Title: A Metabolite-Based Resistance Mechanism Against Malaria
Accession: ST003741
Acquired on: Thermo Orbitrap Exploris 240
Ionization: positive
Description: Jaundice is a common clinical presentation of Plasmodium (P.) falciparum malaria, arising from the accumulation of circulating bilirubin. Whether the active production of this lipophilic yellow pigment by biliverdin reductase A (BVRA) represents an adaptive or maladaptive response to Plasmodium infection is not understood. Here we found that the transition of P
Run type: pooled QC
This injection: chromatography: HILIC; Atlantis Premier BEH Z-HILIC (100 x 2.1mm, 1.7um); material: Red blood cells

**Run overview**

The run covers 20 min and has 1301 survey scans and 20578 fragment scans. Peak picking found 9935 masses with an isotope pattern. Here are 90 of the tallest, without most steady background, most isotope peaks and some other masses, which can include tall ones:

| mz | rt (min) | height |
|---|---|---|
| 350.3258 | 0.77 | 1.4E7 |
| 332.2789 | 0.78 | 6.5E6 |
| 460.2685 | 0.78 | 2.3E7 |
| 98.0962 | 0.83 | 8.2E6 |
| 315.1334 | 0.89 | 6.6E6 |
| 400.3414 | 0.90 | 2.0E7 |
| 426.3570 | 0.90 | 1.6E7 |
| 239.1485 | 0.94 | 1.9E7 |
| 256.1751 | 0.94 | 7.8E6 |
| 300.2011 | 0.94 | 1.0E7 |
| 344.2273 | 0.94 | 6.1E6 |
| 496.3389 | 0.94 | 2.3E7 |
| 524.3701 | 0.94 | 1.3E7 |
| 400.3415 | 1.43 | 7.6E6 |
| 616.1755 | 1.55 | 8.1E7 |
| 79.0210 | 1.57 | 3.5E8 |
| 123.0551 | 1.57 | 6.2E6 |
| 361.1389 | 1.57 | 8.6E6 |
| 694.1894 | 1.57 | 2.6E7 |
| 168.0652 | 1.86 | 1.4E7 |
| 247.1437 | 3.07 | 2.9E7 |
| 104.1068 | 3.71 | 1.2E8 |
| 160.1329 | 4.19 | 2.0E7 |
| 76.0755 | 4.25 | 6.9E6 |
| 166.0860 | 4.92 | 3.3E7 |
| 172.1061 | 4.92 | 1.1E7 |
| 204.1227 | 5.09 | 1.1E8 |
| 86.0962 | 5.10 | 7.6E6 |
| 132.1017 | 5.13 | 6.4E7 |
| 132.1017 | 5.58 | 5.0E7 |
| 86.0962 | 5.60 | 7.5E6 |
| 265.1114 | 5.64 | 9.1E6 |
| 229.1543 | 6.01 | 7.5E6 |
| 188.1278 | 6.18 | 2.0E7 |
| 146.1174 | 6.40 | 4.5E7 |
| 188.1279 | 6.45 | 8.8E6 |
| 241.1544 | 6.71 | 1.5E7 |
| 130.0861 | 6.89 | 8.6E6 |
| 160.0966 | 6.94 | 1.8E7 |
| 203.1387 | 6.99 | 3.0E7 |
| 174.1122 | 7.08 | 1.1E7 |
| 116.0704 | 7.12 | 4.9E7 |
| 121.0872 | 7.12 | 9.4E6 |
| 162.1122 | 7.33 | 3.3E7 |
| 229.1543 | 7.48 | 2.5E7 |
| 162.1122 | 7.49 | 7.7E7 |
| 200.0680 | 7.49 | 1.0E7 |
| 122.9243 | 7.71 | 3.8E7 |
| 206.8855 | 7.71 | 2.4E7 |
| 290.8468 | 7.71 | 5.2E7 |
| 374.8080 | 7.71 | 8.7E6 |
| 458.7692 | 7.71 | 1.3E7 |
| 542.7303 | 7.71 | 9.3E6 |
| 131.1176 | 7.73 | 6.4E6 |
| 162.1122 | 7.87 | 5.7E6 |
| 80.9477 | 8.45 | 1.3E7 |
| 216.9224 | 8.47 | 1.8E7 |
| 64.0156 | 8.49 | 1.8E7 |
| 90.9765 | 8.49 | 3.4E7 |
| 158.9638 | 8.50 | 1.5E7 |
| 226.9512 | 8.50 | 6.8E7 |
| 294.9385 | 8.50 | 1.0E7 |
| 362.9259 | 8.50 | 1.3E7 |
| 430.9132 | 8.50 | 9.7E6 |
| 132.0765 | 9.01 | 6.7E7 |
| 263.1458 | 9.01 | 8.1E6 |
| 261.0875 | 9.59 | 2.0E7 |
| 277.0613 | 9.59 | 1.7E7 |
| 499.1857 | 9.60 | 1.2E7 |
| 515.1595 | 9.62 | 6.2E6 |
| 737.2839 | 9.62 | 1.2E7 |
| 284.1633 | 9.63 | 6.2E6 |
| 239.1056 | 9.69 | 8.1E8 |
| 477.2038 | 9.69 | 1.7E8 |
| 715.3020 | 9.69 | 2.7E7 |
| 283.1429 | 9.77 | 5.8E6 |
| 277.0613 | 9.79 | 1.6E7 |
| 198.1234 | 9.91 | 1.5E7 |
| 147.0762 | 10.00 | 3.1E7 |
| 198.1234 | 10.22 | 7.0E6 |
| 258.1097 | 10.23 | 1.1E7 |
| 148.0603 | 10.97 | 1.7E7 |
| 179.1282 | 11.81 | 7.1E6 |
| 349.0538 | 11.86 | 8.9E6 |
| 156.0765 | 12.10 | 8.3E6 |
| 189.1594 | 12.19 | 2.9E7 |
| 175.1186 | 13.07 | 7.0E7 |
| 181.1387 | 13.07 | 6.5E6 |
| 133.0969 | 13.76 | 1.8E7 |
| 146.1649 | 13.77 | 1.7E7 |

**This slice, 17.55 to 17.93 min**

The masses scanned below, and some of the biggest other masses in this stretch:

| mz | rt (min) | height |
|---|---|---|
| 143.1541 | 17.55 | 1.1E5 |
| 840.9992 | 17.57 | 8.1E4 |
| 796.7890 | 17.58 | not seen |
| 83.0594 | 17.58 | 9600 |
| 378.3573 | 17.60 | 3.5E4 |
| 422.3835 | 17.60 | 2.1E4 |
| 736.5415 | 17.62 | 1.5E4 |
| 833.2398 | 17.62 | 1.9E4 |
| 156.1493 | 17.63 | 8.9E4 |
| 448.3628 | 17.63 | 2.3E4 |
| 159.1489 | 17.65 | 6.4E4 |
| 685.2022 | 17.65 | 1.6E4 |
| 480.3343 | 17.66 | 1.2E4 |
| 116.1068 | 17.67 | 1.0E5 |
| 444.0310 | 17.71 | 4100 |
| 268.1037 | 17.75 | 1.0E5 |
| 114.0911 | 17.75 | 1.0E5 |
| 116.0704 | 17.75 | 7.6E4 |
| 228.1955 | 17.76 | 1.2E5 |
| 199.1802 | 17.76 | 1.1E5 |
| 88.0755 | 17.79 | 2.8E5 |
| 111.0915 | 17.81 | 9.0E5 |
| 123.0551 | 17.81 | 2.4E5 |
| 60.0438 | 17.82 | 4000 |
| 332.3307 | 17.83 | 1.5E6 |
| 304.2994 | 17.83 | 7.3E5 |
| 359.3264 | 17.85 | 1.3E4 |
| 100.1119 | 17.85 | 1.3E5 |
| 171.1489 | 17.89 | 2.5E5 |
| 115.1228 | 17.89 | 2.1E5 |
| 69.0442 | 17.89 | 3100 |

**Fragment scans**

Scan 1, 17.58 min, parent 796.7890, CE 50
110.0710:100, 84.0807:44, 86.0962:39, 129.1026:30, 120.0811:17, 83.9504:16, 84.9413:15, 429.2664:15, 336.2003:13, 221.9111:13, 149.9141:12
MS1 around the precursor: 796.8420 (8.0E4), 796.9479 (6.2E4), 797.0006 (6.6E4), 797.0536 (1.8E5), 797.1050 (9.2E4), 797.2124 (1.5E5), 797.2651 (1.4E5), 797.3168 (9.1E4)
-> Low-mass fragments fit 129.1026 C6H13N2O+, 120.0811 C8H10N+, 110.0710 C5H8N3+, 86.0962 C5H12N+, 84.0807 C5H10N+. Commonly read as 120.0811 (phenylalanine immonium), 110.0710 (histidine immonium), 86.0962 (leucine or isoleucine immonium), though other structures fit.

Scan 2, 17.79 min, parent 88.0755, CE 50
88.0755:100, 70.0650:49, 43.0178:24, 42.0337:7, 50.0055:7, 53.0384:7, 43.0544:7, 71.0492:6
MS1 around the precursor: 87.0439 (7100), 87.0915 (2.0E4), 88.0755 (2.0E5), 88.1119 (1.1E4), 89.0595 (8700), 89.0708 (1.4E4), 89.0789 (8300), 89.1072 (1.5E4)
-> Ion formula C4H10NO+; adduct and structure open.
Peak formulas, by exact mass: 88.0755 C4H10NO+ (precursor); 71.0492 C4H7O+ loss of NH3; 70.0650 C4H8N+ loss of H2O; 53.0384 C4H5+ loss of H2O + NH3; 43.0544 C3H7+ loss of CH3NO; 43.0178 C2H3O+ loss of C2H7N; 42.0337 C2H4N+ loss of C2H6O

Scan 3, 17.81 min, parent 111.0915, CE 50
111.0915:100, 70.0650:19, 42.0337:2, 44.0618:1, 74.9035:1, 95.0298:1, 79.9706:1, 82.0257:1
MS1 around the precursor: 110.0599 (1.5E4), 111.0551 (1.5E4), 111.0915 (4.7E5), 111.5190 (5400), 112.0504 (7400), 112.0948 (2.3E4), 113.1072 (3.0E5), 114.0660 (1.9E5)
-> Ion formula C6H11N2+; adduct and structure open.
Peak formulas, by exact mass: 111.0915 C6H11N2+ (precursor); 70.0650 C4H8N+ loss of C2H3N; 42.0337 C2H4N+ loss of C4H7N

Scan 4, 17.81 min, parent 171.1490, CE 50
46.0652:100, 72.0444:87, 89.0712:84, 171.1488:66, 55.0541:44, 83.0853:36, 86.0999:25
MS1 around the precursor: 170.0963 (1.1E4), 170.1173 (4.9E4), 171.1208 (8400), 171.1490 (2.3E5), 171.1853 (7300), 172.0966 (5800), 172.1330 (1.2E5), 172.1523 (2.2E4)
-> [M+H]+ of C9H18N2O: 3-Cyclohexyl-1,1-dimethylurea, CN(C)C(=O)NC1CCCCC1. Likely class: Organic carbonic acids and derivatives.
Peak formulas, by exact mass: 171.1488 C9H19N2O+ (precursor); 89.0712 C3H9N2O+ loss of C6H10; 83.0853 C6H11+ loss of C3H8N2O; 72.0444 C3H6NO+ loss of C6H13N; 55.0541 C4H7+; 46.0652 C2H8N+
Chance of each structure for C9H18N2O [M+H]+: 3-Cyclohexyl-1,1-dimethylurea, CN(C)C(=O)NC1CCCCC1, p=0.92; none of these, p=0.08

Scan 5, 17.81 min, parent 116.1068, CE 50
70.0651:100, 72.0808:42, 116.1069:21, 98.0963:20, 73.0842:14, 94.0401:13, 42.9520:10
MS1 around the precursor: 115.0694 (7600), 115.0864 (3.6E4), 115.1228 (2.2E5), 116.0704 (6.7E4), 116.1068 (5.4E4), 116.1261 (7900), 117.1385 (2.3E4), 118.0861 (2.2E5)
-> Ion formula C6H14NO+; adduct and structure open.
Peak formulas, by exact mass: 116.1069 C6H14NO+ (precursor); 98.0963 C6H12N+ loss of H2O; 72.0808 C4H10N+ loss of C2H4O; 70.0651 C4H8N+ loss of C2H6O

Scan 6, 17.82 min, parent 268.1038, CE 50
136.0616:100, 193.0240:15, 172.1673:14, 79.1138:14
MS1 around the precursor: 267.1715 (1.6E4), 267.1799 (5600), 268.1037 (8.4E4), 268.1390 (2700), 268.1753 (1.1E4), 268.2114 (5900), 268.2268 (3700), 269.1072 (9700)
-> Ion formula C10H14N5O4+; adduct and structure open.
Peak formulas, by exact mass: 193.0240 C8H5N2O4+ loss of C2H9N3; 136.0616 C5H6N5+
Chance of each structure for C10H13N5O4 [M+H]+: 2-(hydroxymethyl)-5-(2-imino-1H-purin-9-yl)oxolane-3,4-diol, N=c1nc2c(c[nH]1)ncn2C1OC(CO)C(O)C1O, p=0.15; Adenosine, Nc1ncnc2c1ncn2C1OC(CO)C(O)C1O, p=0.05; 2-(6-aminopurin-9-yl)oxane-3,4,5-triol, Nc1ncnc2c1ncn2C1OCC(O)C(O)C1O, p=0.05; none of these, p=0.75

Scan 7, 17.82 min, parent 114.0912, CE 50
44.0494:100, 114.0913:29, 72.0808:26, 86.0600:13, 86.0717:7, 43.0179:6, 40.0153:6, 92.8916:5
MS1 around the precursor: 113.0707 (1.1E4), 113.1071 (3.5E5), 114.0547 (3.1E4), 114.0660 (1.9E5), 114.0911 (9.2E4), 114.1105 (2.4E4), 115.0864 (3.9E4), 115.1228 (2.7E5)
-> Ion formula C6H12NO+; adduct and structure open.
Peak formulas, by exact mass: 114.0913 C6H12NO+ (precursor); 86.0600 C4H8NO+ loss of C2H4; 72.0808 C4H10N+ loss of C2H2O; 44.0494 C2H6N+ loss of C4H6O; 43.0179 C2H3O+ loss of C4H9N

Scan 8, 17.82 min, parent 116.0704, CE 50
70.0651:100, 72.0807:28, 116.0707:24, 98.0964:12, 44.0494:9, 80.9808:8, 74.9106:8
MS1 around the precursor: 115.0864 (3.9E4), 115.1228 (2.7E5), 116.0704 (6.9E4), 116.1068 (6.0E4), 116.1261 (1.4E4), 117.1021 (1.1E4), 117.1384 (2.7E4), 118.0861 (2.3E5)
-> [M+H]+ of C5H9NO2: Proline, O=C(O)C1CCCN1. Likely class: Carboxylic acids and derivatives.
Peak formulas, by exact mass: 116.0707 C5H10NO2+ (precursor); 72.0807 C4H10N+ loss of CO2; 70.0651 C4H8N+ pyrrolinium (proline/pyrrolidine immonium); 44.0494 C2H6N+ loss of C3H4O2
Chance of each structure for C5H9NO2 [M+H]+: Proline, O=C(O)C1CCCN1, p=0.94; none of these, p=0.06

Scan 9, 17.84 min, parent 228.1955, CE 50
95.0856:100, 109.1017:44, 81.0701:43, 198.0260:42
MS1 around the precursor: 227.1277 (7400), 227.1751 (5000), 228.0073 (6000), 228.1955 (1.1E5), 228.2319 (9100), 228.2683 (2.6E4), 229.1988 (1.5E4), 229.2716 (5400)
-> Ion formula C13H26NO2+; adduct and structure open.
Peak formulas, by exact mass: 109.1017 C8H13+; 95.0856 C7H11+; 81.0701 C6H9+

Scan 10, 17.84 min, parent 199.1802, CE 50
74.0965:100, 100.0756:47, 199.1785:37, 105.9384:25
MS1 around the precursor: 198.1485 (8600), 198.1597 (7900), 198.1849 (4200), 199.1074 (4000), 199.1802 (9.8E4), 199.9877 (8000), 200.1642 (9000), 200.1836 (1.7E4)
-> C11H23N2O+; most likely C11H22N2O as [M+H]+. No structure assigned. Likely class: Organic carbonic acids and derivatives.
Peak formulas, by exact mass: 199.1785 C11H23N2O+ (precursor); 100.0756 C5H10NO+ loss of C6H13N; 74.0965 C4H12N+
Chance of each structure for C11H22N2O [M+H]+: 3-cyclohexyl-1,1-diethylurea, CCN(CC)C(=O)NC1CCCCC1, p=0.41; none of these, p=0.59

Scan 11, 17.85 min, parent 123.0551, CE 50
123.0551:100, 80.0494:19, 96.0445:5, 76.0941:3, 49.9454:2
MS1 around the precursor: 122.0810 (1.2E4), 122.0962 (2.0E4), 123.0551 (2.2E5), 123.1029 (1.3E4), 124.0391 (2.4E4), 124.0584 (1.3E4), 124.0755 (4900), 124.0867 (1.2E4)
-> C6H7N2O+; most likely C6H6N2O as [M+H]+. No structure assigned.
Peak formulas, by exact mass: 123.0551 C6H7N2O+ (precursor); 96.0445 C5H6NO+ loss of HCN; 80.0494 C5H6N+ loss of HNCO

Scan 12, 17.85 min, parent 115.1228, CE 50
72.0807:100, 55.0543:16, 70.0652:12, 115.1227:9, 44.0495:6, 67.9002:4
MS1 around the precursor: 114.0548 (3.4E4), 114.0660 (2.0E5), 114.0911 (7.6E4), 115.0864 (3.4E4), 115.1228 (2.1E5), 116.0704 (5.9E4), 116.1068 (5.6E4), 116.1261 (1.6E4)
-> C6H15N2+; most likely C6H14N2 as [M+H]+. No structure assigned.
Peak formulas, by exact mass: 115.1227 C6H15N2+ (precursor); 72.0807 C4H10N+ loss of C2H5N; 70.0652 C4H8N+ loss of C2H7N; 55.0543 C4H7+ loss of C2H8N2; 44.0495 C2H6N+ loss of C4H9N
Chance of each structure for C6H14N2 [M+H]+: 2,4,5-trimethylimidazolidine, CC1NC(C)C(C)N1, p=0.05; 2-methyl-1,3-diazepane, CC1NCCCCN1, p=0.04; N'-ethenylbutane-1,4-diamine, C=CNCCCCN, p=0.04; 2-(aziridin-1-yl)-2-methylpropan-1-amine, CC(C)(CN)N1CC1, p=0.03; none of these, p=0.84

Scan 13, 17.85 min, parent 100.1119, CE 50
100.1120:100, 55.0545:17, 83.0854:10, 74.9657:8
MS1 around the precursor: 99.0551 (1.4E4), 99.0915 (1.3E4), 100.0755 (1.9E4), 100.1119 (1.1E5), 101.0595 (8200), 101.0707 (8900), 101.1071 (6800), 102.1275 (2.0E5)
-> Ion formula C6H14N+; adduct and structure open. Possibly formed in the source.
Peak formulas, by exact mass: 100.1120 C6H14N+ (precursor); 83.0854 C6H11+ loss of NH3; 55.0545 C4H7+ loss of C2H7N

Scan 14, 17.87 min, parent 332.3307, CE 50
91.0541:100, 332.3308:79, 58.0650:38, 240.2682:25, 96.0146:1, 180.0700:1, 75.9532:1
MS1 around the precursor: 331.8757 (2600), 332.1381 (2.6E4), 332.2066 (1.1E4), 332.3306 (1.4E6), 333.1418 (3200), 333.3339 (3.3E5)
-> Ion formula C23H42N+; adduct and structure open. Likely class: Benzene and substituted derivatives.
Peak formulas, by exact mass: 332.3308 C23H42N+ (precursor); 240.2682 C16H34N+ loss of C7H8; 91.0541 C7H7+; 58.0650 C3H8N+

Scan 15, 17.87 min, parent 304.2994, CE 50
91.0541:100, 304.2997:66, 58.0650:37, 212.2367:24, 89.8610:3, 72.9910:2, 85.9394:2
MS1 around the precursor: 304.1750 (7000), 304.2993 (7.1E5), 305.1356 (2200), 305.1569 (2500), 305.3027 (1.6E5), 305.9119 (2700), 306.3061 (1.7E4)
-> Ion formula C21H38N+; adduct and structure open. Likely class: Benzene and substituted derivatives.
Peak formulas, by exact mass: 304.2997 C21H38N+ (precursor); 212.2367 C14H30N+ loss of C7H8; 91.0541 C7H7+; 58.0650 C3H8N+

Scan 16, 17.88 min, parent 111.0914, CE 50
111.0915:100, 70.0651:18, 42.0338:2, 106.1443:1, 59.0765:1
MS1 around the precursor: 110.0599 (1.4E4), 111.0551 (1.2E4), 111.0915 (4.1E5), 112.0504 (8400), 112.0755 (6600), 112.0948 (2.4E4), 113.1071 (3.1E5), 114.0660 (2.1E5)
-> Ion formula C6H11N2+; adduct and structure open.
Peak formulas, by exact mass: 111.0915 C6H11N2+ (precursor); 70.0651 C4H8N+ loss of C2H3N; 42.0338 C2H4N+ loss of C4H7N

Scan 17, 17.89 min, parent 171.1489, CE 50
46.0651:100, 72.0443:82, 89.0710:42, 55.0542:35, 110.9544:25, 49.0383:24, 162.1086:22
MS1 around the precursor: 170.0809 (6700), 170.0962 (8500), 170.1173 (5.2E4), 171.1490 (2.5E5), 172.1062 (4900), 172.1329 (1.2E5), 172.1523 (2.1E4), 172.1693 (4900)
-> C9H19N2O+; most likely C9H18N2O as [M+H]+. No structure assigned. Likely class: Organic carbonic acids and derivatives.
Peak formulas, by exact mass: 89.0710 C3H9N2O+ loss of C6H10; 72.0443 C3H6NO+ loss of C6H13N; 55.0542 C4H7+; 46.0651 C2H8N+
Chance of each structure for C9H18N2O [M+H]+: 3-Cyclohexyl-1,1-dimethylurea, CN(C)C(=O)NC1CCCCC1, p=0.30; none of these, p=0.70

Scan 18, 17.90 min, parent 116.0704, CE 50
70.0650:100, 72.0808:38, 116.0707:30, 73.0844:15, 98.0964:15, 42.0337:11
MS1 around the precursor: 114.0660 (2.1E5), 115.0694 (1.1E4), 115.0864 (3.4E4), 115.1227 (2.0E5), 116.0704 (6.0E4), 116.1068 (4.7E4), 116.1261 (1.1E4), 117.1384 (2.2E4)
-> [M+H]+ of C5H9NO2: Proline, O=C(O)C1CCCN1. Likely class: Carboxylic acids and derivatives.
Peak formulas, by exact mass: 116.0707 C5H10NO2+ (precursor); 72.0808 C4H10N+ loss of CO2; 70.0650 C4H8N+ pyrrolinium (proline/pyrrolidine immonium); 42.0337 C2H4N+ loss of C3H6O2
Chance of each structure for C5H9NO2 [M+H]+: Proline, O=C(O)C1CCCN1, p=0.93; none of these, p=0.07

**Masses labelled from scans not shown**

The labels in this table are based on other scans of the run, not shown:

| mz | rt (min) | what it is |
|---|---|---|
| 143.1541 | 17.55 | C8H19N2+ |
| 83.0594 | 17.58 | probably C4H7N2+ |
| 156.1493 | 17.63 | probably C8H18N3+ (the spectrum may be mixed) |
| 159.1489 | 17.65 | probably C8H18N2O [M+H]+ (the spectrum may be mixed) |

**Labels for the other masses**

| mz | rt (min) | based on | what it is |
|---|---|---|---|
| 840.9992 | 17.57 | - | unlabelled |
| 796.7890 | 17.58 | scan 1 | unlabelled |
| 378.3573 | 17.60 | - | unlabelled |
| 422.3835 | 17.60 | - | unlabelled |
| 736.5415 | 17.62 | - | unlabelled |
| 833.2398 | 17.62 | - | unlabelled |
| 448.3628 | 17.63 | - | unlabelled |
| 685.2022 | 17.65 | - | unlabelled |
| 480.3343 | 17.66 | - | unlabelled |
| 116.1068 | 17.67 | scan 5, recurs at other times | C6H14NO+ (perhaps background, or a peak's tail) |
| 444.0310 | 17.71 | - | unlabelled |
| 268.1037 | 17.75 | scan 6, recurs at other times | C10H14N5O4+ (perhaps background, or a peak's tail) |
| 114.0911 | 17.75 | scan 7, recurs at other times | C6H12NO+ (perhaps background, or a peak's tail) |
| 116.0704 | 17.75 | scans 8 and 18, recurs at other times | Proline, C5H9NO2 [M+H]+ (perhaps background, or a peak's tail) |
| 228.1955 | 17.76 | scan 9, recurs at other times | C13H26NO2+ (perhaps background, or a peak's tail) |
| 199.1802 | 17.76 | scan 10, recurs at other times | probably C11H22N2O [M+H]+ (perhaps background, or a peak's tail) |
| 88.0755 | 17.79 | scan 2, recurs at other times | C4H10NO+ (perhaps background, or a peak's tail) |
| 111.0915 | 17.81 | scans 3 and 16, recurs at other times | C6H11N2+ (perhaps background, or a peak's tail) |
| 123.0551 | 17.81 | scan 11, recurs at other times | probably C6H6N2O [M+H]+ (perhaps background, or a peak's tail) |
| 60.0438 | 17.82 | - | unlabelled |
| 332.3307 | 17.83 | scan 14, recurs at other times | C23H42N+ (perhaps background, or a peak's tail) |
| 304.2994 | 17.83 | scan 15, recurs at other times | C21H38N+ (perhaps background, or a peak's tail) |
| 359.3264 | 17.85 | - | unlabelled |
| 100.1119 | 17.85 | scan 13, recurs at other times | C6H14N+ (perhaps background, or a peak's tail) |
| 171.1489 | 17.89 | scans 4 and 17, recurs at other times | 3-Cyclohexyl-1,1-dimethylurea, C9H18N2O [M+H]+ (perhaps background, or a peak's tail) |
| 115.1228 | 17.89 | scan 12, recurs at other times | probably C6H14N2 [M+H]+ (perhaps background, or a peak's tail) |
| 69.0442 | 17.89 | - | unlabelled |